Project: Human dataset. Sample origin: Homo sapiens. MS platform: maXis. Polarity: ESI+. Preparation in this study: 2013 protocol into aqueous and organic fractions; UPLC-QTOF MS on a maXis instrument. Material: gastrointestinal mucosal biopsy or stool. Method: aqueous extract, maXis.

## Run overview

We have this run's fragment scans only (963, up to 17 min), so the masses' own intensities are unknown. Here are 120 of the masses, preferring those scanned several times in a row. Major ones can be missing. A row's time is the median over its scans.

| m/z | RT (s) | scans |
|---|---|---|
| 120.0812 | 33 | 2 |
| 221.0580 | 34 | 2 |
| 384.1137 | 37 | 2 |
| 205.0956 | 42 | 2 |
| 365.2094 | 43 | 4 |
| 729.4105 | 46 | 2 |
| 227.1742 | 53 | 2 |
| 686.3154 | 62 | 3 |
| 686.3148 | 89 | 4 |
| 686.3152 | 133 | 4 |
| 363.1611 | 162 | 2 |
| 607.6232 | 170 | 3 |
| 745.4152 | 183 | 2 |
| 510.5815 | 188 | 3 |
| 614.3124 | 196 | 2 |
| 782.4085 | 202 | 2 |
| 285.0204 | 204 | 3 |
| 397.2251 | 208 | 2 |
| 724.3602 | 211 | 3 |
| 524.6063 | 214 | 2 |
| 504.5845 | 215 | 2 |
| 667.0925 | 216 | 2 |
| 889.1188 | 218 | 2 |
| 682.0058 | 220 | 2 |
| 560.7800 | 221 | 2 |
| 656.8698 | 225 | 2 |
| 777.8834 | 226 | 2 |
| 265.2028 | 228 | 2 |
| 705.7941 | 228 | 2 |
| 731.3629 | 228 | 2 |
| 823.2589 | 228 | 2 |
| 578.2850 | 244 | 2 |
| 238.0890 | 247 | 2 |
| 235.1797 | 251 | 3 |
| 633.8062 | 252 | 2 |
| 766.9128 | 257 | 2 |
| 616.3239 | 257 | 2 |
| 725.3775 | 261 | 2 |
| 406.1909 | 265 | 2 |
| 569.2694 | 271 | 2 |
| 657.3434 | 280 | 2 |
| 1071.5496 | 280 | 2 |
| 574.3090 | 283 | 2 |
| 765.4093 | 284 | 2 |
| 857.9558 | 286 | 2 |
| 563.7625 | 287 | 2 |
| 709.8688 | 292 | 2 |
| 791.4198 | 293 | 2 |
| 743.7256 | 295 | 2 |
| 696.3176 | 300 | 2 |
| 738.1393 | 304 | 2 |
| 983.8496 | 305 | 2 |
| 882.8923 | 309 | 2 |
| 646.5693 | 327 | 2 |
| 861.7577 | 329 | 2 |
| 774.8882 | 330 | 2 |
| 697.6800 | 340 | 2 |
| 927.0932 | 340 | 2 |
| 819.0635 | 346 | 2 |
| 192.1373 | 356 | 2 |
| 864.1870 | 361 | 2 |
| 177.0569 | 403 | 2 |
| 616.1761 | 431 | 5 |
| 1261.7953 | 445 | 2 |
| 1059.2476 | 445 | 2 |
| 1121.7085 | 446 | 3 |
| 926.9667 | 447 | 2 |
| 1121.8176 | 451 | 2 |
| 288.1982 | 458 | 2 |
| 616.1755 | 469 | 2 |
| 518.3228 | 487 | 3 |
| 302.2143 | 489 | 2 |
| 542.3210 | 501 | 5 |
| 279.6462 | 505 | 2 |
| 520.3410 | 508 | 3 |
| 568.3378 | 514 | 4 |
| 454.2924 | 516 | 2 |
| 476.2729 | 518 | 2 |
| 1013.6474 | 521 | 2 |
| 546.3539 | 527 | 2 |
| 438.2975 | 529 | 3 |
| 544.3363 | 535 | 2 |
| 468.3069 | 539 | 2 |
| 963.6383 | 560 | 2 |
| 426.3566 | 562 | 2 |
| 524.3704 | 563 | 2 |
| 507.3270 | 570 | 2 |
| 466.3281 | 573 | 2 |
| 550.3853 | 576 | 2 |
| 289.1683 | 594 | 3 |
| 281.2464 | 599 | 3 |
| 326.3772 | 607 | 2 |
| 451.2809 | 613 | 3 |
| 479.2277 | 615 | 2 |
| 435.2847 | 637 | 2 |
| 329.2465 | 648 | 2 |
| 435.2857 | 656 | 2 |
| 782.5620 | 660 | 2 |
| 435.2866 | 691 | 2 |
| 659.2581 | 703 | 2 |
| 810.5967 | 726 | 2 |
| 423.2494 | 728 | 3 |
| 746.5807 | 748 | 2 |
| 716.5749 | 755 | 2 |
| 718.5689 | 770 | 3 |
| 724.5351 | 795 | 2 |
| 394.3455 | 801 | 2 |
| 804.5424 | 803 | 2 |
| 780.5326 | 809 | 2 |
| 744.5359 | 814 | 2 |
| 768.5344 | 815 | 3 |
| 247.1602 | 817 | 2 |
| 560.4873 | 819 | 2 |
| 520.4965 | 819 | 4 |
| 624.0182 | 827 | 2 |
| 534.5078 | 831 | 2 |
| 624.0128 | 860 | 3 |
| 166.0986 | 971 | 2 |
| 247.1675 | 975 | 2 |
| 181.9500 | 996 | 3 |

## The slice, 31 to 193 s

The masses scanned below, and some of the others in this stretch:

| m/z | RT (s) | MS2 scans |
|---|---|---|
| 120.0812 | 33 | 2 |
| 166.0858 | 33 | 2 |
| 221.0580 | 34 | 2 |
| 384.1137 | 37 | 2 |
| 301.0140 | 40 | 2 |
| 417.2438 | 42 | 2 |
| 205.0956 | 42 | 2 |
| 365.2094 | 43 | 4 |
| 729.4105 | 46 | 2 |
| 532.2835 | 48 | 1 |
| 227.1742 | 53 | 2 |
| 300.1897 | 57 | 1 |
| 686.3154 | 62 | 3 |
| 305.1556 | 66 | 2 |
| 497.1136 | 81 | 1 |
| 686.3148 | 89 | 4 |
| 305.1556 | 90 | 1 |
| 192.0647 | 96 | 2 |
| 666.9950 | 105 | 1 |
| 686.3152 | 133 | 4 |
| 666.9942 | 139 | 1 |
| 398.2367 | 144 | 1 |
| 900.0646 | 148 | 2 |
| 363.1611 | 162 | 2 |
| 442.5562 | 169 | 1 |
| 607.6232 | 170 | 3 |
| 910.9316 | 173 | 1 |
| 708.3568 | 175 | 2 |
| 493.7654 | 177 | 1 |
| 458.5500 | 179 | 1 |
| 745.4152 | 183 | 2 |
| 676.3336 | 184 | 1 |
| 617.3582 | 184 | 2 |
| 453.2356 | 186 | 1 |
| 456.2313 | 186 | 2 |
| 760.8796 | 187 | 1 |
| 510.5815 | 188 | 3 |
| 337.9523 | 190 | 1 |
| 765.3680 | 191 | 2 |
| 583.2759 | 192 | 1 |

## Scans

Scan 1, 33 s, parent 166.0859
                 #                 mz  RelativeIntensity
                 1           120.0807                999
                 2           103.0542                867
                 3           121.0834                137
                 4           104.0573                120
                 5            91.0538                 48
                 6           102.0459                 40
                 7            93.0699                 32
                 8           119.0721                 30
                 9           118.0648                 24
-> Tentatively Phenylalanine, NC(Cc1ccccc1)C(=O)O (C9H11NO2, [M+H]+).
Candidates for C9H11NO2 [M+H]+, with the chance of each:
Phenylalanine, NC(Cc1ccccc1)C(=O)O: 0.66
other: 0.34
Peak assignments:
103.0542 C8H7+ (CH5NO2 lost)
91.0538 C7H7+ (C2H5NO2 lost)

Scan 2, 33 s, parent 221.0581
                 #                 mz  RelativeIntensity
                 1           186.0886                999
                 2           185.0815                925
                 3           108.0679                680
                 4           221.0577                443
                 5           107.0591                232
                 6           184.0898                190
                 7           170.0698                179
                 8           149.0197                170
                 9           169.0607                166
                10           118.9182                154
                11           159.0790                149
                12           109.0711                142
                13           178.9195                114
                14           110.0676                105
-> Ion C10H10ClN4+, likely [M+H]+ of C10H9ClN4; structure open. This scan alone may not settle the call.
Peak assignments:
221.0577 C10H10ClN4+ precursor
186.0886 C10H10N4+•
185.0815 C10H9N4+ (HCl lost)
170.0698 C10H8N3+ (H2ClN lost)
159.0790 C9H9N3+•
108.0679 C6H8N2+•
107.0591 C6H7N2+ (C4H3ClN2 lost)

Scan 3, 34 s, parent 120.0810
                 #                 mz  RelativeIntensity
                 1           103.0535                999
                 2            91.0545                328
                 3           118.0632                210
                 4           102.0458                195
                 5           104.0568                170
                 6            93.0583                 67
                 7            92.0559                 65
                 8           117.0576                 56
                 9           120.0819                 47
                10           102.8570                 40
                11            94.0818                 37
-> The ion is C8H10N+.
Peak assignments:
103.0535 C8H7+ (NH3 lost)
102.0458 C8H6+•
91.0545 C7H7+ (CH3N lost)

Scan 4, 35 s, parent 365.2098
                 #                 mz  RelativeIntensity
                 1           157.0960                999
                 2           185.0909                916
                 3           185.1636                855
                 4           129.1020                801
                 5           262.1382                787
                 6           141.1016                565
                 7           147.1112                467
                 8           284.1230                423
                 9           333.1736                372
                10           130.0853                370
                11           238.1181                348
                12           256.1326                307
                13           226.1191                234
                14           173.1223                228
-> Unassigned.

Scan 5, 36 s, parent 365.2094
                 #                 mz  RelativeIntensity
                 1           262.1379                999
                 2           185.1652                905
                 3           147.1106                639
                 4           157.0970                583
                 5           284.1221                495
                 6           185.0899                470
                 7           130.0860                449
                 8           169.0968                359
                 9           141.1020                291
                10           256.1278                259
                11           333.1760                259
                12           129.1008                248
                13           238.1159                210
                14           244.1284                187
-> Fragments with one fitting formula: 141.1020 C7H13N2O+, 130.0860 C6H12NO2+.

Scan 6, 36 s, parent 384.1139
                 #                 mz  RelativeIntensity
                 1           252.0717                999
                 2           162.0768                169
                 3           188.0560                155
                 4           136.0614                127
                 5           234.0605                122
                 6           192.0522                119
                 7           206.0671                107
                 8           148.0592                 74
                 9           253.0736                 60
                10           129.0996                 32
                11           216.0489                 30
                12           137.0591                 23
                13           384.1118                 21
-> Formula C14H17N5O8, ion [M+H]+. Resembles S-N6-succinyladenosine (O=C(O)CC(Nc1ncnc2c1ncn2C1OC(CO)C(O)C1O)C(=O)O) but not peak for peak; possibly an isomer. Compound class: Purine nucleosides.
Peak assignments:
384.1118 C14H18N5O8+ precursor
252.0717 C9H10N5O4+ (C5H8O4 lost)
216.0489 C8H10NO6+ (C6H8N4O2 lost)
206.0671 C8H8N5O2+ (C6H10O6 lost)
188.0560 C8H6N5O+ (C6H12O7 lost)
162.0768 C7H8N5+
148.0592 C5H10NO4+
136.0614 C5H6N5+

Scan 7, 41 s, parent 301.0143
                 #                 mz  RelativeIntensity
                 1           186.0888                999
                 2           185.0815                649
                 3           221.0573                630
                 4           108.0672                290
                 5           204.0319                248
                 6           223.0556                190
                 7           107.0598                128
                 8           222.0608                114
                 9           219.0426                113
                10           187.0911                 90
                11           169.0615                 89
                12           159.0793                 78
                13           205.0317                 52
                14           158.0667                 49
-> Mass differences fit SO3 to 221.0573.

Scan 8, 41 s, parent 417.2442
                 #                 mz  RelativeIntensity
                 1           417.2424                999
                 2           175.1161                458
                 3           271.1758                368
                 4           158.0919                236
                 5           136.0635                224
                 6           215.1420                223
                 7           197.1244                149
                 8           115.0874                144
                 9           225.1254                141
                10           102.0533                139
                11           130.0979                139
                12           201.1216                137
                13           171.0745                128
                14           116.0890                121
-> Ion C17H33N6O6+, likely [M+H]+ of C17H32N6O6; structure open. This scan alone may not settle the call.
Peak assignments:
417.2424 C17H33N6O6+ precursor
271.1758 C12H23N4O3+ (C5H10N2O3 lost)
197.1244 C5H17N4O4+
171.0745 C5H9N5O2+•
158.0919 C6H12N3O2+
136.0635 C7H8N2O+•
130.0979 C5H12N3O+

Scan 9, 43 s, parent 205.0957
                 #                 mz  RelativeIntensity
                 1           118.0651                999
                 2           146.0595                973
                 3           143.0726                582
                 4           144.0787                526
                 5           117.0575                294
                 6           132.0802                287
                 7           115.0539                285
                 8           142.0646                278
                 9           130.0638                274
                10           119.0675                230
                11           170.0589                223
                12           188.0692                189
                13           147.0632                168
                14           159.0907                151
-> C11H12N2O2, [M+H]+: Tryptophan or an isomer (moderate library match). NC(Cc1c[nH]c2ccccc12)C(=O)O. Class: Organoheterocyclic compounds / Indoles and derivatives.
Peak assignments:
188.0692 C11H10NO2+ (NH3 lost)
170.0589 C11H8NO+ (H2O + NH3 lost)
159.0907 C10H11N2+ (CH2O2 lost)
146.0595 C9H8NO+ (C2H5NO lost)
143.0726 C10H9N+•
142.0646 C10H8N+ (CH5NO2 lost)
132.0802 C9H10N+ (C2H3NO2 lost)
130.0638 C9H8N+ (C2H5NO2 lost)
118.0651 C8H8N+ (C3H5NO2 lost)
117.0575 C8H7N+•
115.0539 C9H7+ (C2H6N2O2 lost)

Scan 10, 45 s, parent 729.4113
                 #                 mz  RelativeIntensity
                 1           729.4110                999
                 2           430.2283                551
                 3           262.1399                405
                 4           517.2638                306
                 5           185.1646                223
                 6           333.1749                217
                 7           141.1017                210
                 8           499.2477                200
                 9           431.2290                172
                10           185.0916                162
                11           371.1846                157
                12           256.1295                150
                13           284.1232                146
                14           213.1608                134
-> Ion C32H57N8O11+, likely [M+H]+ of C32H56N8O11; structure open. This scan alone may not settle the call.
Peak assignments:
729.4110 C32H57N8O11+ precursor
517.2638 C25H41O11+
333.1749 C13H25N4O6+
185.1646 C10H21N2O+
185.0916 C8H13N2O3+
141.1017 C7H13N2O+

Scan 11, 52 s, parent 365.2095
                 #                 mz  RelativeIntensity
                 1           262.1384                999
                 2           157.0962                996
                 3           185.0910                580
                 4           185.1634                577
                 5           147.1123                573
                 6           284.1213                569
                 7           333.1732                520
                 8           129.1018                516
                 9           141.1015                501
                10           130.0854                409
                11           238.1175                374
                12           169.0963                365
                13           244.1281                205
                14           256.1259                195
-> Fragments with one fitting formula: 147.1123 C6H15N2O2+.

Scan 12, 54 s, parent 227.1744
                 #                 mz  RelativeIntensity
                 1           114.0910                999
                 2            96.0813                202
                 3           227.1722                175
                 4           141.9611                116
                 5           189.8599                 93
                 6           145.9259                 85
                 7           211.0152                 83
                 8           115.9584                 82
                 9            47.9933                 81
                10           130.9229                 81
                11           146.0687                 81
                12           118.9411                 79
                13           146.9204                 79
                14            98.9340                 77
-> Tentative composition C12H23N2O2+.
Peak assignments:
227.1722 C12H23N2O2+ precursor
114.0910 C6H12NO+ (C6H11NO lost)
96.0813 C6H10N+ (C6H13NO2 lost)

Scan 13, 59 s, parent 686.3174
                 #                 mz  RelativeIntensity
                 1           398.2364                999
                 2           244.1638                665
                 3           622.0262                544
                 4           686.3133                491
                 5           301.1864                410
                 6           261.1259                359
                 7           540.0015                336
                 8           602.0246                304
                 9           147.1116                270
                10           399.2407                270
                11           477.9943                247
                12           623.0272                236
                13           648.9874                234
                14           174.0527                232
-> Fragments with one fitting formula: 147.1116 C6H15N2O2+.

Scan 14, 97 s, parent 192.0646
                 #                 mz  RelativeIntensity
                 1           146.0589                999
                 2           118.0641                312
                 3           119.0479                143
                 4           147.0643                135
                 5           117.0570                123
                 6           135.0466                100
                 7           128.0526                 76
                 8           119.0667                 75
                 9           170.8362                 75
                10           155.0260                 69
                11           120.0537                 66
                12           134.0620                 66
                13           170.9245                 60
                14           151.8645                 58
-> Ion C10H10NO3+, likely [M+H]+ of C10H9NO3; structure open.
Peak assignments:
146.0589 C9H8NO+ (CH2O2 lost)
119.0479 C8H7O+ (C2H3NO2 lost)
118.0641 C8H8N+ (C2H2O3 lost)
117.0570 C8H7N+•

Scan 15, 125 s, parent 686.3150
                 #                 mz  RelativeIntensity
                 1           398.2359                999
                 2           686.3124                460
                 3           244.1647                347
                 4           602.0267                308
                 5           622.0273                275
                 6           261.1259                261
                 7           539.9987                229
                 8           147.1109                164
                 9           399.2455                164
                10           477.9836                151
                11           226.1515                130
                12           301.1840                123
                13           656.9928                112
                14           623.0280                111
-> Ion C29H48N7O10S+, likely [M+H]+ of C29H47N7O10S; structure open. This scan alone may not settle the call.
Candidates for C29H47N7O10S [M+H]+, with the chance of each:
CSCCC(NC(C)=O)C(=O)NC(CC(=O)O)C(=O)N1CCCC1C(=O)NCC(=O)N1CCCC1C(=O)NC(CCCCN)C(=O)O (in silico): 0.17
other: 0.83
Peak assignments:
686.3124 C29H48N7O10S+ precursor
244.1647 C11H22N3O3+
226.1515 C6H20N5O4+

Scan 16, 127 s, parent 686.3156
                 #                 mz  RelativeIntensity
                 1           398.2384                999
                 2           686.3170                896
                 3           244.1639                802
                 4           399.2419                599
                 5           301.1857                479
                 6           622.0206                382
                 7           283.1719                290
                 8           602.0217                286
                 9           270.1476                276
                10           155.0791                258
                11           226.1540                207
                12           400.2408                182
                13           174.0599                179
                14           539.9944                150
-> Ion C29H48N7O10S+, likely [M+H]+ of C29H47N7O10S; structure open. This scan alone may not settle the call.
Candidates for C29H47N7O10S [M+H]+, with the chance of each:
CSCCC(NC(C)=O)C(=O)NC(CC(=O)O)C(=O)N1CCCC1C(=O)NCC(=O)N1CCCC1C(=O)NC(CCCCN)C(=O)O (in silico): 0.17
other: 0.83
Peak assignments:
686.3170 C29H48N7O10S+ precursor
301.1857 C13H25N4O4+
244.1639 C11H22N3O3+
226.1540 C11H20N3O2+
155.0791 C5H9N5O+•

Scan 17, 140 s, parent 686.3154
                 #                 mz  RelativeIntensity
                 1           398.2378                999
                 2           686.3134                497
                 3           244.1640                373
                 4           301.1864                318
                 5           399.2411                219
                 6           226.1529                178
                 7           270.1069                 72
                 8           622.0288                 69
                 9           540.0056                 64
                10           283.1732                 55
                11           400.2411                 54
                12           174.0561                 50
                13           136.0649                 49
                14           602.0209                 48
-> Ion C29H48N7O10S+, likely [M+H]+ of C29H47N7O10S; structure open. Likely class: Polypeptides.
Candidates for C29H47N7O10S [M+H]+, with the chance of each:
CSCCC(NC(C)=O)C(=O)NC(CC(=O)O)C(=O)N1CCCC1C(=O)NCC(=O)N1CCCC1C(=O)NC(CCCCN)C(=O)O (in silico): 0.21
other: 0.79
Peak assignments:
686.3134 C29H48N7O10S+ precursor
301.1864 C13H25N4O4+
270.1069 C11H16N3O5+
244.1640 C11H22N3O3+
226.1529 C9H18N6O+•

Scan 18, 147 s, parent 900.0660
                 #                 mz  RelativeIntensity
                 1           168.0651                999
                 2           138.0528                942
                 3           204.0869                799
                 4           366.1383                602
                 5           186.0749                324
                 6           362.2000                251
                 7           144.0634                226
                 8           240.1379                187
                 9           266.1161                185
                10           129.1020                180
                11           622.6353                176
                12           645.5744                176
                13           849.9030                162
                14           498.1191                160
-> No annotation.

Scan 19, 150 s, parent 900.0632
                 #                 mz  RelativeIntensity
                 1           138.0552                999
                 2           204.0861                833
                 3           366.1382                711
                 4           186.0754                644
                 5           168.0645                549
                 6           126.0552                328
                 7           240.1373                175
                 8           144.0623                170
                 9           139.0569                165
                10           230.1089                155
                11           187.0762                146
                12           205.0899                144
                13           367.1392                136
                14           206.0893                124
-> Fragments with one fitting formula: 138.0552 C7H8NO2+, 126.0552 C6H8NO2+.

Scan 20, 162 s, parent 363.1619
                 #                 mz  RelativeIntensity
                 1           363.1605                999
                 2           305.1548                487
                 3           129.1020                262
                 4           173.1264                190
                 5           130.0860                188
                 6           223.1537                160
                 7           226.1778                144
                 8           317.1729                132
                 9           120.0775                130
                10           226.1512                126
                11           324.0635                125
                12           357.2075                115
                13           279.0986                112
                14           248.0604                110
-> Fragments with one fitting formula: 130.0860 C6H12NO2+.

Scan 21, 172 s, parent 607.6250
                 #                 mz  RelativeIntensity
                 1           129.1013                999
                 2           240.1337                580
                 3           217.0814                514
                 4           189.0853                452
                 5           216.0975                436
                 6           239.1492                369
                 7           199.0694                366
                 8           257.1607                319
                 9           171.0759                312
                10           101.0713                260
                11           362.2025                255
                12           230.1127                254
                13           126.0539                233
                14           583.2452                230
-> Fragments with one fitting formula: 171.0759 C7H11N2O3+, 101.0713 C4H9N2O+.

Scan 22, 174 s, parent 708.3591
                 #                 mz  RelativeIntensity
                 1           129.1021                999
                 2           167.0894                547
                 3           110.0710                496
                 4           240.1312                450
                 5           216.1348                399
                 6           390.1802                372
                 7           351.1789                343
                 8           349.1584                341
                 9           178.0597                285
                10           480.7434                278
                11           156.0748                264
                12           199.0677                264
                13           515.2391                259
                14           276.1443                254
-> Not annotated.

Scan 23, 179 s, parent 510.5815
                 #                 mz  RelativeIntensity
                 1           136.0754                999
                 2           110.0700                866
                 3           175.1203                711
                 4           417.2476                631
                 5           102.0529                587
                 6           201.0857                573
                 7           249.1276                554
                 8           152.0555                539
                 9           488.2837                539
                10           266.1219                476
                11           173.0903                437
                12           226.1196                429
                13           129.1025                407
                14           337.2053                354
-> Fragments with one fitting formula: 136.0754 C8H10NO+. Often a marker: 136.0754 (tyrosine immonium); isomers are possible.

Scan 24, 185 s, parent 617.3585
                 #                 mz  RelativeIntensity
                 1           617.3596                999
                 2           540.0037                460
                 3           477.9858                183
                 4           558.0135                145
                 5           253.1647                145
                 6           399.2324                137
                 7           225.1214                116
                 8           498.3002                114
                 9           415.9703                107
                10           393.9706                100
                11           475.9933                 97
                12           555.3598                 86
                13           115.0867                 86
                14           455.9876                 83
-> Ion C26H49N8O9+, likely [M+H]+ of C26H48N8O9; structure open.
Peak assignments:
617.3596 C26H49N8O9+ precursor
555.3598 C25H47N8O6+ (CH2O3 lost)
498.3002 C22H40N7O6+ (C4H9NO3 lost)
115.0867 C5H11N2O+

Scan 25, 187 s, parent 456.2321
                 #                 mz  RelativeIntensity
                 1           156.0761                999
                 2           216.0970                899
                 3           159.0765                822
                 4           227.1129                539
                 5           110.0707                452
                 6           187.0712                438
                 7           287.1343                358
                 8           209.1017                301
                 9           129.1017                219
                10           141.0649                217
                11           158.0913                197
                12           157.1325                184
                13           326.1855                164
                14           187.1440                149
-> Tentative formulas, best first: C21H34N3O8+, score 0.19. Fragments with one fitting formula: 158.0913 C6H12N3O2+, 156.0761 C6H10N3O2+, 141.0649 C6H9N2O2+, 110.0707 C5H8N3+. Often a marker: 110.0707 (histidine immonium); isomers are possible.

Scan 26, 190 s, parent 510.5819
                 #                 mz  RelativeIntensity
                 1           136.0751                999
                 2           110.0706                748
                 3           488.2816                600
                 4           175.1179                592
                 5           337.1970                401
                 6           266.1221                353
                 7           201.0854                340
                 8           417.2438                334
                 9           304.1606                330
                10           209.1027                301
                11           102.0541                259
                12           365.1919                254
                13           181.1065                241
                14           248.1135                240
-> Fragments with one fitting formula: 110.0706 C5H8N3+, 102.0541 C4H8NO2+. Often a marker: 110.0706 (histidine immonium); isomers are possible.

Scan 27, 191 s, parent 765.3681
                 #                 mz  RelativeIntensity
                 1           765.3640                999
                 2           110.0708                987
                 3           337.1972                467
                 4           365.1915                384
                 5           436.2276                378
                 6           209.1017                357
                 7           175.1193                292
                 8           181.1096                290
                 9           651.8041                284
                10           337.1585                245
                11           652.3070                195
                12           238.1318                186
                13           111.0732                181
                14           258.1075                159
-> Fragments with one fitting formula: 110.0708 C5H8N3+. Often a marker: 110.0708 (histidine immonium); isomers are possible.

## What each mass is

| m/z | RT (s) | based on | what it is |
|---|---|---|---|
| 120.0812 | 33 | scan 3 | C8H10N+ |
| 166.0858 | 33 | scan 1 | tentatively Phenylalanine, C9H11NO2 [M+H]+ |
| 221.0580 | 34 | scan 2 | probably C10H9ClN4 [M+H]+ |
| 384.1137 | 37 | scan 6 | tentatively S-N6-succinyladenosine or an isomer, C14H17N5O8 [M+H]+ |
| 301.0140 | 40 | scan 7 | unassigned |
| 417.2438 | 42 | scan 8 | probably C17H32N6O6 [M+H]+ |
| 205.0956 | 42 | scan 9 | tentatively Tryptophan or an isomer, C11H12N2O2 [M+H]+ |
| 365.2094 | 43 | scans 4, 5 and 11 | unassigned |
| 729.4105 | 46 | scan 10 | probably C32H56N8O11 [M+H]+ |
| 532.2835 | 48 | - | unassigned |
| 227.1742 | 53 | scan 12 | tentatively C12H23N2O2+ |
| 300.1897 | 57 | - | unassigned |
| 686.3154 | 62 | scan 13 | unassigned |
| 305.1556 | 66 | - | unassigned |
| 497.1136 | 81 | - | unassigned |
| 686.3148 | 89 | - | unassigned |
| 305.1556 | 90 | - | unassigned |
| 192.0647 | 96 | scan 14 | probably C10H9NO3 [M+H]+ |
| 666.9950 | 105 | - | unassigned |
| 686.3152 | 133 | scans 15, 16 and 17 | probably C29H47N7O10S [M+H]+ |
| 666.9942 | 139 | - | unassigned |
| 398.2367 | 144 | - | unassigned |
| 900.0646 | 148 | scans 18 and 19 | unassigned |
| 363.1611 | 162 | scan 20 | unassigned |
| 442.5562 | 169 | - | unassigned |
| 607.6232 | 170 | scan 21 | unassigned |
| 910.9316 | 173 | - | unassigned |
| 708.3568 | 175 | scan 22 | unassigned |
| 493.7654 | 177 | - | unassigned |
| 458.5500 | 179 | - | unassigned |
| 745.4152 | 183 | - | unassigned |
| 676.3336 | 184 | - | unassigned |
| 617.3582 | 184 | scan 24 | probably C26H48N8O9 [M+H]+ |
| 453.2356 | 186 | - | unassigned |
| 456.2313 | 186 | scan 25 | unassigned |
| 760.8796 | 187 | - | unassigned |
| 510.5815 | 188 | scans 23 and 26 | unassigned |
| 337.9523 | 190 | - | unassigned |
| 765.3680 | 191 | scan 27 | unassigned |
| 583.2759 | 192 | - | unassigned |